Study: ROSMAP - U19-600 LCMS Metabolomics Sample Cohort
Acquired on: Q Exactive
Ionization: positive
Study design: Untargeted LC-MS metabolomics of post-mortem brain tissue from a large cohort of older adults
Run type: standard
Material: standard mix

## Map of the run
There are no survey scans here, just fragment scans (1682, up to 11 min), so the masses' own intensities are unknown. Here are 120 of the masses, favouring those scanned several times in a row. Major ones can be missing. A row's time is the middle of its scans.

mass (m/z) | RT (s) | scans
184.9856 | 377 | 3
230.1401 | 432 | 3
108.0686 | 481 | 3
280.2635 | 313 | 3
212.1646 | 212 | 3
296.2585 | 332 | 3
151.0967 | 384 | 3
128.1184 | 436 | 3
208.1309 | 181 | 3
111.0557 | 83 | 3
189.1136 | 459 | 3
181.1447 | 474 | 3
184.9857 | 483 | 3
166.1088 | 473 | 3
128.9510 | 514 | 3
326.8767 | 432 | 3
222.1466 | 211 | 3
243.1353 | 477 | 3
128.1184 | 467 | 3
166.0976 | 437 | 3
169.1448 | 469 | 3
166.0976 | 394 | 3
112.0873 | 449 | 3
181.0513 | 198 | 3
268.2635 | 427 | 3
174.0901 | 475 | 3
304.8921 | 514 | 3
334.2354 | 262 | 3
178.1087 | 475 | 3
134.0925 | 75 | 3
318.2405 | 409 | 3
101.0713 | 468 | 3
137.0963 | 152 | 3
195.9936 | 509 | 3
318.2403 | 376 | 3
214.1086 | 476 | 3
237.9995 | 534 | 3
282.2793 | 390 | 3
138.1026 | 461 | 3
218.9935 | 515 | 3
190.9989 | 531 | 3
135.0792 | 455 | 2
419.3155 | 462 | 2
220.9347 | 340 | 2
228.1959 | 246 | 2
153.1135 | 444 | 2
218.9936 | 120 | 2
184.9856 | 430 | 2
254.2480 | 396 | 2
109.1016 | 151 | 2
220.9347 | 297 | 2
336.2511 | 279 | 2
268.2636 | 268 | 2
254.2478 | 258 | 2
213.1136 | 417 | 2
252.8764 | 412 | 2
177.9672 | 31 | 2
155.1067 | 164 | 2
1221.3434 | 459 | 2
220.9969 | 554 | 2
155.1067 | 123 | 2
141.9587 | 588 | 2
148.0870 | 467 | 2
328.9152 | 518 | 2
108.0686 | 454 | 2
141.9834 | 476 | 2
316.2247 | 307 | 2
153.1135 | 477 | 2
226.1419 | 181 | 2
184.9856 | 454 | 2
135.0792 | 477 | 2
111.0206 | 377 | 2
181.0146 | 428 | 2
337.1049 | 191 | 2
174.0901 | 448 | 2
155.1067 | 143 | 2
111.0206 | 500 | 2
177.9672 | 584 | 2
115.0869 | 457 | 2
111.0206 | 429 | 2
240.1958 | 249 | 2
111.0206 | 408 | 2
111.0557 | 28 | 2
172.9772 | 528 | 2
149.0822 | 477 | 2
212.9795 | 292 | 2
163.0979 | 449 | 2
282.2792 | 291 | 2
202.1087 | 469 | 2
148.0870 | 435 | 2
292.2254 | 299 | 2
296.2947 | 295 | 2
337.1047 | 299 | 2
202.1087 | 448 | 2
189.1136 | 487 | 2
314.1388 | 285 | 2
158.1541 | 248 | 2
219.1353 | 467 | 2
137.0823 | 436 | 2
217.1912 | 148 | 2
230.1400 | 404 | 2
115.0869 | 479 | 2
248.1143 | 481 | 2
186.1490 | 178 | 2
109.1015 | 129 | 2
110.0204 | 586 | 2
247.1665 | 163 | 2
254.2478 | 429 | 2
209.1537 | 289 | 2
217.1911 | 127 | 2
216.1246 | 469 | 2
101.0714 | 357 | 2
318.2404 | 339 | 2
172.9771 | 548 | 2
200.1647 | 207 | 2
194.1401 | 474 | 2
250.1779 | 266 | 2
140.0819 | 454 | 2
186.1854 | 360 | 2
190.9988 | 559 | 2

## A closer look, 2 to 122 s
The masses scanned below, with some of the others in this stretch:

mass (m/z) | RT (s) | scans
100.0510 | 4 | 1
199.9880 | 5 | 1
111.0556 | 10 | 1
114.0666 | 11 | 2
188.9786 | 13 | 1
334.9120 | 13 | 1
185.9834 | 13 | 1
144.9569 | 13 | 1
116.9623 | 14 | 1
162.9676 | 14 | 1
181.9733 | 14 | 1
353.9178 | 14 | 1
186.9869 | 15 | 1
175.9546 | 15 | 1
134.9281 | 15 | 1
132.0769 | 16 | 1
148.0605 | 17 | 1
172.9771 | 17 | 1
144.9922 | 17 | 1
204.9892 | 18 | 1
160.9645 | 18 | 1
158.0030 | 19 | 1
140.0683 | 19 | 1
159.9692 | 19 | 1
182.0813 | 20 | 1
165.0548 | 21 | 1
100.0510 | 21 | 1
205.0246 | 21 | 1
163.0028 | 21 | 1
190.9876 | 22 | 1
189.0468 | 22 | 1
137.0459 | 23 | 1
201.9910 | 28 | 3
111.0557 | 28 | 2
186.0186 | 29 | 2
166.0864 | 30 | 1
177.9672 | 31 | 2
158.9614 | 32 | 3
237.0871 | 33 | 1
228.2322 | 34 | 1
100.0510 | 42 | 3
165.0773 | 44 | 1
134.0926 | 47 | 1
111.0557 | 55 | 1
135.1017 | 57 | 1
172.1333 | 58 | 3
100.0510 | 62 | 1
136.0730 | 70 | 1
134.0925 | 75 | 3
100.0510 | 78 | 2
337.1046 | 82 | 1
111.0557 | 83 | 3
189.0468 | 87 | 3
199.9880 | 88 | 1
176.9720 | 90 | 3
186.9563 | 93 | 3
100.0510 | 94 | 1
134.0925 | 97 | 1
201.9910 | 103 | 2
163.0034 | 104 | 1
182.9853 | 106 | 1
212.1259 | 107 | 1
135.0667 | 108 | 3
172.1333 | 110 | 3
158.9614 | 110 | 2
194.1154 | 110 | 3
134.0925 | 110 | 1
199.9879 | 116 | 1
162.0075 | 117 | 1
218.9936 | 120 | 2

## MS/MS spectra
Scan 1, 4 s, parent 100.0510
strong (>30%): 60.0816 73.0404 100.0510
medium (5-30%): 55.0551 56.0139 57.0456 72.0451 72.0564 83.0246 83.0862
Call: Ion C3H6N3O+, likely [M+H]+ of C3H5N3O; structure open. Estimated probability 0.95.
Peaks:
m/z 56.0139 C2H2NO+ loss of CH4N2
m/z 57.0456 C2H5N2+ loss of HNCO
m/z 73.0404 C2H5N2O+ loss of HCN
m/z 83.0246 C3H3N2O+ loss of NH3
m/z 100.0510 C3H6N3O+ (precursor)
Ranked candidates for C3H5N3O [M+H]+:
cyanomethylurea, N#CCNC(N)=O (0.15)
5-amino-1H-imidazol-4-ol, Nc1[nH]cnc1O (0.07)
N=C1OC(=N)C1N (in silico) (0.06)
4-amino-1,3-dihydroimidazol-2-one, Nc1c[nH]c(=O)[nH]1 (0.05)
2,5-dihydro-1H-1,3,5-triazin-6-one, O=C1NC=NCN1 (0.05)
other (0.62)

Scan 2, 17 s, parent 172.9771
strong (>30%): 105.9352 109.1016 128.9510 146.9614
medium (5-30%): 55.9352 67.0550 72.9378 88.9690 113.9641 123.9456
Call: Likely iron adduct ion: FeC4H7NO3+. Estimated probability 0.95.

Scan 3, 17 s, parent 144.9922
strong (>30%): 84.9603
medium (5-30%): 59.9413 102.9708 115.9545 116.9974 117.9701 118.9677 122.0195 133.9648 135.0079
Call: Likely inorganic or metal-containing ion. Estimated probability 0.65.

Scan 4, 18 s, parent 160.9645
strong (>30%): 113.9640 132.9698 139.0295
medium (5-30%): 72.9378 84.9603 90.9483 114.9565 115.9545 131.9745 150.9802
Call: Likely inorganic or metal-containing ion. Estimated probability 0.80.

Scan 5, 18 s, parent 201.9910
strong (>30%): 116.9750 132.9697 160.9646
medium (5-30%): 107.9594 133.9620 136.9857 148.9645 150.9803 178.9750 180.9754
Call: Likely inorganic or metal-containing ion. Estimated probability 0.80.

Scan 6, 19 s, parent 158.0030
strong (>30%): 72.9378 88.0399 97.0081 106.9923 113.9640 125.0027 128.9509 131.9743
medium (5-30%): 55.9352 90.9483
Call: Likely inorganic or metal-containing ion. Estimated probability 0.80.

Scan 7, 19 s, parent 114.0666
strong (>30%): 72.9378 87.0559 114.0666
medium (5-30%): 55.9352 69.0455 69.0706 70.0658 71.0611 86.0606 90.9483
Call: The ion is C4H8N3O+. This scan alone may not settle the call.

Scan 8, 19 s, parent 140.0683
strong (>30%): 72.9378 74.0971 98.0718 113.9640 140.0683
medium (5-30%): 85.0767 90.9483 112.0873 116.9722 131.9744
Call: Likely inorganic or metal-containing ion. This scan alone may not settle the call. Estimated probability 0.78.

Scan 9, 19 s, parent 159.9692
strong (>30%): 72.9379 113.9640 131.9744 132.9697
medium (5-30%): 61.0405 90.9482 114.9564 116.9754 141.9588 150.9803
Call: Likely inorganic or metal-containing ion. Estimated probability 0.80.

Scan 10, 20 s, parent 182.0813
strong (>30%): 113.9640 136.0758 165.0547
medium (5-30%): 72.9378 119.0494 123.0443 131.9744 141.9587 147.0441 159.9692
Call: The ion is C9H12NO3+. Some main peaks are unassigned, so the spectrum may be mixed.

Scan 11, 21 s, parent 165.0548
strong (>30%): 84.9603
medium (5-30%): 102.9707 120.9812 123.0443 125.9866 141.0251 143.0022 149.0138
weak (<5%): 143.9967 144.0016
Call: Ion formula probably C9H9O3+. Some main peaks are unassigned, so the spectrum may be mixed.

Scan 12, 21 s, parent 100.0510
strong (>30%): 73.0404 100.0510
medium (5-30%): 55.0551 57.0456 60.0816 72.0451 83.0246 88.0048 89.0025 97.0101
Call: Ion C3H6N3O+, likely [M+H]+ of C3H5N3O; structure open. Estimated probability 0.95.
Peaks:
m/z 57.0456 C2H5N2+ loss of HNCO
m/z 73.0404 C2H5N2O+ loss of HCN
m/z 83.0246 C3H3N2O+ loss of NH3
m/z 100.0510 C3H6N3O+ (precursor)
Ranked candidates for C3H5N3O [M+H]+:
cyanomethylurea, N#CCNC(N)=O (0.15)
5-amino-1H-imidazol-4-ol, Nc1[nH]cnc1O (0.07)
N=C1OC(=N)C1N (in silico) (0.06)
4-amino-1,3-dihydroimidazol-2-one, Nc1c[nH]c(=O)[nH]1 (0.05)
2,5-dihydro-1H-1,3,5-triazin-6-one, O=C1NC=NCN1 (0.05)
other (0.62)

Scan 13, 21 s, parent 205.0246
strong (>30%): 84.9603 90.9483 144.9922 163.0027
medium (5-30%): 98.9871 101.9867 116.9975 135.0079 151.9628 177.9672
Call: Likely inorganic or metal-containing ion. Estimated probability 0.80.

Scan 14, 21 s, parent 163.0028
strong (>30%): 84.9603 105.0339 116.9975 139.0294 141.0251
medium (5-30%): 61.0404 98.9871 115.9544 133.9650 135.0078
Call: Likely inorganic or metal-containing ion. Estimated probability 0.80.

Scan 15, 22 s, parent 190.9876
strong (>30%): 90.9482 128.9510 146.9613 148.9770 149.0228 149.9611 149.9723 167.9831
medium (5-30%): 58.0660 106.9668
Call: Likely inorganic or metal-containing ion. Estimated probability 0.80.

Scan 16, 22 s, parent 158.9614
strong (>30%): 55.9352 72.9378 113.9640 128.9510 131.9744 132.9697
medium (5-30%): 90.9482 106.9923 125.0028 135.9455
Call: Likely salt cluster ion. Estimated probability 0.80.

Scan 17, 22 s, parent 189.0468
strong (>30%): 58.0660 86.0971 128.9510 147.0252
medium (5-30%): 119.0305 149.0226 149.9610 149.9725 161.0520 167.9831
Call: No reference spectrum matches. Formula: undetermined. Losses from the precursor: CO to 161.0520.

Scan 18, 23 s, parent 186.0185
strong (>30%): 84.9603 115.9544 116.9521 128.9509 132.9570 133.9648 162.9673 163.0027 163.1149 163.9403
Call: Likely inorganic or metal-containing ion. Estimated probability 0.65.

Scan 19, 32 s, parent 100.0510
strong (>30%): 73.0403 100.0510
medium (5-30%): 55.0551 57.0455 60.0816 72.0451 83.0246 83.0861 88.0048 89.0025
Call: Ion C3H6N3O+, likely [M+H]+ of C3H5N3O; structure open. Estimated probability 0.95.
Peaks:
m/z 57.0455 C2H5N2+ loss of HNCO
m/z 73.0403 C2H5N2O+ loss of HCN
m/z 83.0246 C3H3N2O+ loss of NH3
m/z 100.0510 C3H6N3O+ (precursor)
Ranked candidates for C3H5N3O [M+H]+:
cyanomethylurea, N#CCNC(N)=O (0.15)
5-amino-1H-imidazol-4-ol, Nc1[nH]cnc1O (0.07)
N=C1OC(=N)C1N (in silico) (0.06)
4-amino-1,3-dihydroimidazol-2-one, Nc1c[nH]c(=O)[nH]1 (0.05)
2,5-dihydro-1H-1,3,5-triazin-6-one, O=C1NC=NCN1 (0.05)
other (0.62)

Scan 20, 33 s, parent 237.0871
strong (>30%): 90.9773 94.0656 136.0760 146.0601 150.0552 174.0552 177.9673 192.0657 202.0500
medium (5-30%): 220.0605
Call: Formula C11H12N2O4, ion [M+H]+. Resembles Formylkynurenine (NC(CC(=O)c1ccccc1NC=O)C(=O)O) but not peak for peak; possibly an isomer. Class: Organooxygen compounds.
Peaks:
m/z 94.0656 C6H8N+ loss of C5H5NO4
m/z 136.0760 C8H10NO+ loss of C3H3NO3
m/z 146.0601 C9H8NO+ loss of C2H5NO3
m/z 150.0552 C8H8NO2+ loss of C3H5NO2
m/z 174.0552 C10H8NO2+ loss of CH5NO2
m/z 192.0657 C10H10NO3+ loss of CH3NO
m/z 202.0500 C11H8NO3+ loss of H2O + NH3
m/z 220.0605 C11H10NO4+ loss of NH3

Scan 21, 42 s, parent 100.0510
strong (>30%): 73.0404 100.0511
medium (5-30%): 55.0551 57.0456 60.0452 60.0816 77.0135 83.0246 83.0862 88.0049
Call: Ion C3H6N3O+, likely [M+H]+ of C3H5N3O; structure open. Estimated probability 0.96.
Peaks:
m/z 57.0456 C2H5N2+ loss of HNCO
m/z 60.0452 C2H6NO+ loss of CN2
m/z 73.0404 C2H5N2O+ loss of HCN
m/z 83.0246 C3H3N2O+ loss of NH3
m/z 100.0511 C3H6N3O+ (precursor)
Ranked candidates for C3H5N3O [M+H]+:
cyanomethylurea, N#CCNC(N)=O (0.15)
5-amino-1H-imidazol-4-ol, Nc1[nH]cnc1O (0.07)
N=C1OC(=N)C1N (in silico) (0.06)
4-amino-1,3-dihydroimidazol-2-one, Nc1c[nH]c(=O)[nH]1 (0.05)
2,5-dihydro-1H-1,3,5-triazin-6-one, O=C1NC=NCN1 (0.05)
other (0.62)

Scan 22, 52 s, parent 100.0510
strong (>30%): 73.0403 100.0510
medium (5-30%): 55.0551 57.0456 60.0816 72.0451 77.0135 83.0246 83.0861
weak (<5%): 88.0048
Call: Ion C3H6N3O+, likely [M+H]+ of C3H5N3O; structure open. Estimated probability 0.95.
Peaks:
m/z 57.0456 C2H5N2+ loss of HNCO
m/z 73.0403 C2H5N2O+ loss of HCN
m/z 83.0246 C3H3N2O+ loss of NH3
m/z 100.0510 C3H6N3O+ (precursor)
Ranked candidates for C3H5N3O [M+H]+:
cyanomethylurea, N#CCNC(N)=O (0.15)
5-amino-1H-imidazol-4-ol, Nc1[nH]cnc1O (0.07)
N=C1OC(=N)C1N (in silico) (0.06)
4-amino-1,3-dihydroimidazol-2-one, Nc1c[nH]c(=O)[nH]1 (0.05)
2,5-dihydro-1H-1,3,5-triazin-6-one, O=C1NC=NCN1 (0.05)
other (0.62)

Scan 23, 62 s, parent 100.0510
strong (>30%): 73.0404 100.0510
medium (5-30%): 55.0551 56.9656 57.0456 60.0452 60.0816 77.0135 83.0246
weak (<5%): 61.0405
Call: Ion C3H6N3O+, likely [M+H]+ of C3H5N3O; structure open. Estimated probability 0.96.
Peaks:
m/z 57.0456 C2H5N2+ loss of HNCO
m/z 60.0452 C2H6NO+ loss of CN2
m/z 73.0404 C2H5N2O+ loss of HCN
m/z 83.0246 C3H3N2O+ loss of NH3
m/z 100.0510 C3H6N3O+ (precursor)
Ranked candidates for C3H5N3O [M+H]+:
cyanomethylurea, N#CCNC(N)=O (0.15)
5-amino-1H-imidazol-4-ol, Nc1[nH]cnc1O (0.07)
N=C1OC(=N)C1N (in silico) (0.06)
4-amino-1,3-dihydroimidazol-2-one, Nc1c[nH]c(=O)[nH]1 (0.05)
2,5-dihydro-1H-1,3,5-triazin-6-one, O=C1NC=NCN1 (0.05)
other (0.62)

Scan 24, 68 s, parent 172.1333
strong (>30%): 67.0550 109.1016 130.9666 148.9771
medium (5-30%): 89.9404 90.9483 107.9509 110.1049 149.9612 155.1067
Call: Ion C9H18NO2+, likely [M+NH4]+ of C9H14O2; structure open. Estimated probability 0.91.
Peaks:
m/z 67.0550 C5H7+ loss of C4H11NO2
m/z 109.1016 C8H13+ loss of CH5NO2
m/z 155.1067 C9H15O2+ loss of NH3

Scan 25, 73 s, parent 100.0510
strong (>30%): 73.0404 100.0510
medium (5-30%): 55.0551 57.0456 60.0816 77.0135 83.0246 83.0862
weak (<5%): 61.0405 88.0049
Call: Ion C3H6N3O+, likely [M+H]+ of C3H5N3O; structure open. Estimated probability 0.95.
Peaks:
m/z 57.0456 C2H5N2+ loss of HNCO
m/z 73.0404 C2H5N2O+ loss of HCN
m/z 83.0246 C3H3N2O+ loss of NH3
m/z 100.0510 C3H6N3O+ (precursor)
Ranked candidates for C3H5N3O [M+H]+:
cyanomethylurea, N#CCNC(N)=O (0.15)
5-amino-1H-imidazol-4-ol, Nc1[nH]cnc1O (0.07)
N=C1OC(=N)C1N (in silico) (0.06)
4-amino-1,3-dihydroimidazol-2-one, Nc1c[nH]c(=O)[nH]1 (0.05)
2,5-dihydro-1H-1,3,5-triazin-6-one, O=C1NC=NCN1 (0.05)
other (0.62)

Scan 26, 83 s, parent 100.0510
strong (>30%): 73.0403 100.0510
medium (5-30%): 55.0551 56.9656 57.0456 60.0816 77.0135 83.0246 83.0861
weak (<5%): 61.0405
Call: Ion C3H6N3O+, likely [M+H]+ of C3H5N3O; structure open. Estimated probability 0.95.
Peaks:
m/z 57.0456 C2H5N2+ loss of HNCO
m/z 73.0403 C2H5N2O+ loss of HCN
m/z 83.0246 C3H3N2O+ loss of NH3
m/z 100.0510 C3H6N3O+ (precursor)
Ranked candidates for C3H5N3O [M+H]+:
cyanomethylurea, N#CCNC(N)=O (0.15)
5-amino-1H-imidazol-4-ol, Nc1[nH]cnc1O (0.07)
N=C1OC(=N)C1N (in silico) (0.06)
4-amino-1,3-dihydroimidazol-2-one, Nc1c[nH]c(=O)[nH]1 (0.05)
2,5-dihydro-1H-1,3,5-triazin-6-one, O=C1NC=NCN1 (0.05)
other (0.62)

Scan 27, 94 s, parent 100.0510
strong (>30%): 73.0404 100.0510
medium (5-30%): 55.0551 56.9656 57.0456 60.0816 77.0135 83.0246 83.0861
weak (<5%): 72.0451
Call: Ion C3H6N3O+, likely [M+H]+ of C3H5N3O; structure open. Estimated probability 0.95.
Peaks:
m/z 57.0456 C2H5N2+ loss of HNCO
m/z 73.0404 C2H5N2O+ loss of HCN
m/z 83.0246 C3H3N2O+ loss of NH3
m/z 100.0510 C3H6N3O+ (precursor)
Ranked candidates for C3H5N3O [M+H]+:
cyanomethylurea, N#CCNC(N)=O (0.15)
5-amino-1H-imidazol-4-ol, Nc1[nH]cnc1O (0.07)
N=C1OC(=N)C1N (in silico) (0.06)
4-amino-1,3-dihydroimidazol-2-one, Nc1c[nH]c(=O)[nH]1 (0.05)
2,5-dihydro-1H-1,3,5-triazin-6-one, O=C1NC=NCN1 (0.05)
other (0.62)

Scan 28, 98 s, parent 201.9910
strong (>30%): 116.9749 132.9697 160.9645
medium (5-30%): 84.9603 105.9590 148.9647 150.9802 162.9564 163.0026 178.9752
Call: Likely inorganic or metal-containing ion. Estimated probability 0.80.

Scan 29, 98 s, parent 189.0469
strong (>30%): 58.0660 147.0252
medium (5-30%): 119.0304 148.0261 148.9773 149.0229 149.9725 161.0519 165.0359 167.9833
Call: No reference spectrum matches. Formula: undetermined. Losses from the precursor: CO to 161.0519.

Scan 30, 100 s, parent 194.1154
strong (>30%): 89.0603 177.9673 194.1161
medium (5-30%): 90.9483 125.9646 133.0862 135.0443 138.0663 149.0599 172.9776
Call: Likely inorganic or metal-containing ion. This scan alone may not settle the call. Estimated probability 0.78.

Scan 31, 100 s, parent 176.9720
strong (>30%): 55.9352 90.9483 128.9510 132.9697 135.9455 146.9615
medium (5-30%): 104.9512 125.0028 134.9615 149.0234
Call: Likely inorganic or metal-containing ion. Estimated probability 0.80.

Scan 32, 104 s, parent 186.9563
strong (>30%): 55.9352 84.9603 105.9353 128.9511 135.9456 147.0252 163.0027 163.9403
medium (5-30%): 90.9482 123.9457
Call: Likely inorganic or metal-containing ion. Estimated probability 0.80.

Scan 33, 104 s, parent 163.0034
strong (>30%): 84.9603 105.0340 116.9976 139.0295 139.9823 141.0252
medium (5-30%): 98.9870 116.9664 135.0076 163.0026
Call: Likely inorganic or metal-containing ion. Estimated probability 0.80.

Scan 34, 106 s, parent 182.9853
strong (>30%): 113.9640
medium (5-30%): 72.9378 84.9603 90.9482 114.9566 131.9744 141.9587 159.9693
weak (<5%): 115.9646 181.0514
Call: Likely inorganic or metal-containing ion. Estimated probability 0.80.

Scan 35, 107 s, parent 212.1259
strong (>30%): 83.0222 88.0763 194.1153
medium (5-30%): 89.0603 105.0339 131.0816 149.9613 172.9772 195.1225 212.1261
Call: Ion C9H19NNaO3+, likely [M+Na]+ of C9H19NO3; structure open. Estimated probability 0.92. Class: Carboxylic acids and derivatives. Another ion of the same compound would help confirm this.
Peaks:
m/z 88.0763 C4H10NO+ loss of C5H9NaO2
m/z 89.0603 C4H9O2+ loss of C5H10NNaO
m/z 194.1153 C9H17NNaO2+ loss of H2O
m/z 212.1261 C9H19NNaO3+ (precursor)

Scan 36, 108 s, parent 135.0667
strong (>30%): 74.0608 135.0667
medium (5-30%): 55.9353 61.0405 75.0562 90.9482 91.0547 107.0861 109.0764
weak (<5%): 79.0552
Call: Ion formula probably C6H7N4+.

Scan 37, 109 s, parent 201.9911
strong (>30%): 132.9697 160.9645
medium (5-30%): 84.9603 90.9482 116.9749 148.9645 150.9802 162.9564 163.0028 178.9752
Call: Likely inorganic or metal-containing ion. Estimated probability 0.80.

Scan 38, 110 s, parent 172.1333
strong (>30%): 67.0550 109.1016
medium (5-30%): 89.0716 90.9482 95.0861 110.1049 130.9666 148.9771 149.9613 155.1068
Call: Ion C9H18NO2+, likely [M+NH4]+ of C9H14O2; structure open. Estimated probability 0.92.
Peaks:
m/z 67.0550 C5H7+ loss of C4H11NO2
m/z 95.0861 C7H11+ loss of C2H7NO2
m/z 109.1016 C8H13+ loss of CH5NO2
m/z 155.1068 C9H15O2+ loss of NH3

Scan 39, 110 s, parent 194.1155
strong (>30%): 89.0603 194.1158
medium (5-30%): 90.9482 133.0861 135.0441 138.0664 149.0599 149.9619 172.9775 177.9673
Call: Likely inorganic or metal-containing ion. This scan alone may not settle the call. Estimated probability 0.78.

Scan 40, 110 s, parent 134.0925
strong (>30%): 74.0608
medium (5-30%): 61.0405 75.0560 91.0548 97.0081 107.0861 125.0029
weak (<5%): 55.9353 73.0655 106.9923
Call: Ion C4H12N3O2+, likely [M+H]+ of C4H11N3O2; structure open. Estimated probability 0.75.
Peaks:
m/z 74.0608 C3H8NO+ loss of CH4N2O
m/z 75.0560 C2H7N2O+ loss of C2H5NO

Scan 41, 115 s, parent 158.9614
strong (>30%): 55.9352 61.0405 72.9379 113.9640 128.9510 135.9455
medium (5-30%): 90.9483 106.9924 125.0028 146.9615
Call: Likely salt cluster ion. Estimated probability 0.80.

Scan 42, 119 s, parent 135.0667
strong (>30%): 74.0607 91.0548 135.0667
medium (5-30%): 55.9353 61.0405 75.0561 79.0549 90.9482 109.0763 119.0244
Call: Ion formula probably C6H7N4+.

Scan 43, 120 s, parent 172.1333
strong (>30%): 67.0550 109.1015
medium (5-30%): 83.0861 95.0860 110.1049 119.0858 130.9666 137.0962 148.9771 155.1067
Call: Ion C9H18NO2+, likely [M+NH4]+ of C9H14O2; structure open. Estimated probability 0.94.
Peaks:
m/z 67.0550 C5H7+ loss of C4H11NO2
m/z 83.0861 C6H11+ loss of C3H7NO2
m/z 95.0860 C7H11+ loss of C2H7NO2
m/z 109.1015 C8H13+ loss of CH5NO2
m/z 119.0858 C9H11+ loss of 2 H2O + NH3
m/z 137.0962 C9H13O+ loss of H2O + NH3
m/z 155.1067 C9H15O2+ loss of NH3

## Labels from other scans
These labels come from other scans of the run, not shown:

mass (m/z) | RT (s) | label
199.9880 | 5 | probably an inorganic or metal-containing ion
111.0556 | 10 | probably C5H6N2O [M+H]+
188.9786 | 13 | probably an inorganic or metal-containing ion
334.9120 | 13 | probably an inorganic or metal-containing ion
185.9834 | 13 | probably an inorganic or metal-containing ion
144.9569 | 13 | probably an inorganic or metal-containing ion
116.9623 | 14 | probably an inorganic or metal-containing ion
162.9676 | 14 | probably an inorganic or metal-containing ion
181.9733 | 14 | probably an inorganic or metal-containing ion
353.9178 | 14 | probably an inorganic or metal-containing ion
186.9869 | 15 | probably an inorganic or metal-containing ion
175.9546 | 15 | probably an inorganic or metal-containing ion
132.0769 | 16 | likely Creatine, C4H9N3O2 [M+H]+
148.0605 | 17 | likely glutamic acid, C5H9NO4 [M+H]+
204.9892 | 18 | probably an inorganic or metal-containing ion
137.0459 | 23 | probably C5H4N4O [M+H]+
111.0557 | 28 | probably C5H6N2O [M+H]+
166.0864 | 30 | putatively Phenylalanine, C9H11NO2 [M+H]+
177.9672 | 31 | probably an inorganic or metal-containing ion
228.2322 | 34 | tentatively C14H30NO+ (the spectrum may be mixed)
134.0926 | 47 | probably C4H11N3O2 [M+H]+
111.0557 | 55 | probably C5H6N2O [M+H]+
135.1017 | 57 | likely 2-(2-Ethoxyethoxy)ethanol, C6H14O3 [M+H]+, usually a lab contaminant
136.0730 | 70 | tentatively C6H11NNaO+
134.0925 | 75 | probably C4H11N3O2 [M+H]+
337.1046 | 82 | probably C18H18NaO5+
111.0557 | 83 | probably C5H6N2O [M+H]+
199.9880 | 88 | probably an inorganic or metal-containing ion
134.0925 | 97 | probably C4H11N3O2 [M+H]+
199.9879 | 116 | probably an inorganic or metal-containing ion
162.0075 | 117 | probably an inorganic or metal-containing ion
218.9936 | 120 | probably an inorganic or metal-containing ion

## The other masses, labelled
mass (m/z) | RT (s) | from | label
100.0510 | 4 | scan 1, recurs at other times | probably C3H5N3O [M+H]+ (perhaps background, or a peak's tail)
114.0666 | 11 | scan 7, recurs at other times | probably C4H8N3O+ (perhaps background, or a peak's tail)
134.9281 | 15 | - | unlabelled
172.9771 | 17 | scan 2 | probably an iron adduct ion
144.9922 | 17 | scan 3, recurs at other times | probably an inorganic or metal-containing ion (perhaps background, or a peak's tail)
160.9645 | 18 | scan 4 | probably an inorganic or metal-containing ion
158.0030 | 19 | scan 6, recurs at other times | probably an inorganic or metal-containing ion (perhaps background, or a peak's tail)
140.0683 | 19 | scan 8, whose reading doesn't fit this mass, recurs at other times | unlabelled (perhaps background, or a peak's tail)
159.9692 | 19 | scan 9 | probably an inorganic or metal-containing ion
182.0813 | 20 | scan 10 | probably C9H12NO3+ (the spectrum may be mixed)
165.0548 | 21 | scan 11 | tentatively C9H9O3+ (the spectrum may be mixed)
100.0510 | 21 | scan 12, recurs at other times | probably C3H5N3O [M+H]+ (perhaps background, or a peak's tail)
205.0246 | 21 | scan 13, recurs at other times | probably an inorganic or metal-containing ion (perhaps background, or a peak's tail)
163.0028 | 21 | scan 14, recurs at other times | probably an inorganic or metal-containing ion (perhaps background, or a peak's tail)
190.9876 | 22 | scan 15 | probably an inorganic or metal-containing ion
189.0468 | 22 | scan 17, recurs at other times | unlabelled (perhaps background, or a peak's tail)
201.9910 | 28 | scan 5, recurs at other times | probably an inorganic or metal-containing ion (perhaps background, or a peak's tail)
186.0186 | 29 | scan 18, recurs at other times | probably an inorganic or metal-containing ion (perhaps background, or a peak's tail)
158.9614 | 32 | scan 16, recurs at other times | probably a salt cluster ion (perhaps background, or a peak's tail)
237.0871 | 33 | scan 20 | tentatively Formylkynurenine or an isomer, C11H12N2O4 [M+H]+
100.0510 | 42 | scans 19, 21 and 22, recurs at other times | probably C3H5N3O [M+H]+ (perhaps background, or a peak's tail)
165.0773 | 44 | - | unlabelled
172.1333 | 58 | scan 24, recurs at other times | probably C9H14O2 [M+NH4]+ (perhaps background, or a peak's tail)
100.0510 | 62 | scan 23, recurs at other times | probably C3H5N3O [M+H]+ (perhaps background, or a peak's tail)
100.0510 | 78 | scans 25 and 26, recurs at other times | probably C3H5N3O [M+H]+ (perhaps background, or a peak's tail)
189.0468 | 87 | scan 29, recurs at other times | unlabelled (perhaps background, or a peak's tail)
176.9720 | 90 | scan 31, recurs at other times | probably an inorganic or metal-containing ion (perhaps background, or a peak's tail)
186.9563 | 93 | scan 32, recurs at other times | probably an inorganic or metal-containing ion (perhaps background, or a peak's tail)
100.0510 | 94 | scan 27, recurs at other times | probably C3H5N3O [M+H]+ (perhaps background, or a peak's tail)
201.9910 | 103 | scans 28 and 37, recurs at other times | probably an inorganic or metal-containing ion (perhaps background, or a peak's tail)
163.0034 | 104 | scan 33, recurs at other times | probably an inorganic or metal-containing ion (perhaps background, or a peak's tail)
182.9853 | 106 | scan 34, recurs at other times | probably an inorganic or metal-containing ion (perhaps background, or a peak's tail)
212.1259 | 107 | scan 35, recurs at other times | probably C9H19NO3 [M+Na]+ (perhaps background, or a peak's tail)
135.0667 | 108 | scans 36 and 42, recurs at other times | tentatively C6H7N4+ (perhaps background, or a peak's tail)
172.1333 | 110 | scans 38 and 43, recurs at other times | probably C9H14O2 [M+NH4]+ (perhaps background, or a peak's tail)
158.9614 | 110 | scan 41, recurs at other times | probably a salt cluster ion (perhaps background, or a peak's tail)
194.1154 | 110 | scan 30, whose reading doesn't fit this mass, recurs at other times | unlabelled (perhaps background, or a peak's tail)
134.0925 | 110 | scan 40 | probably C4H11N3O2 [M+H]+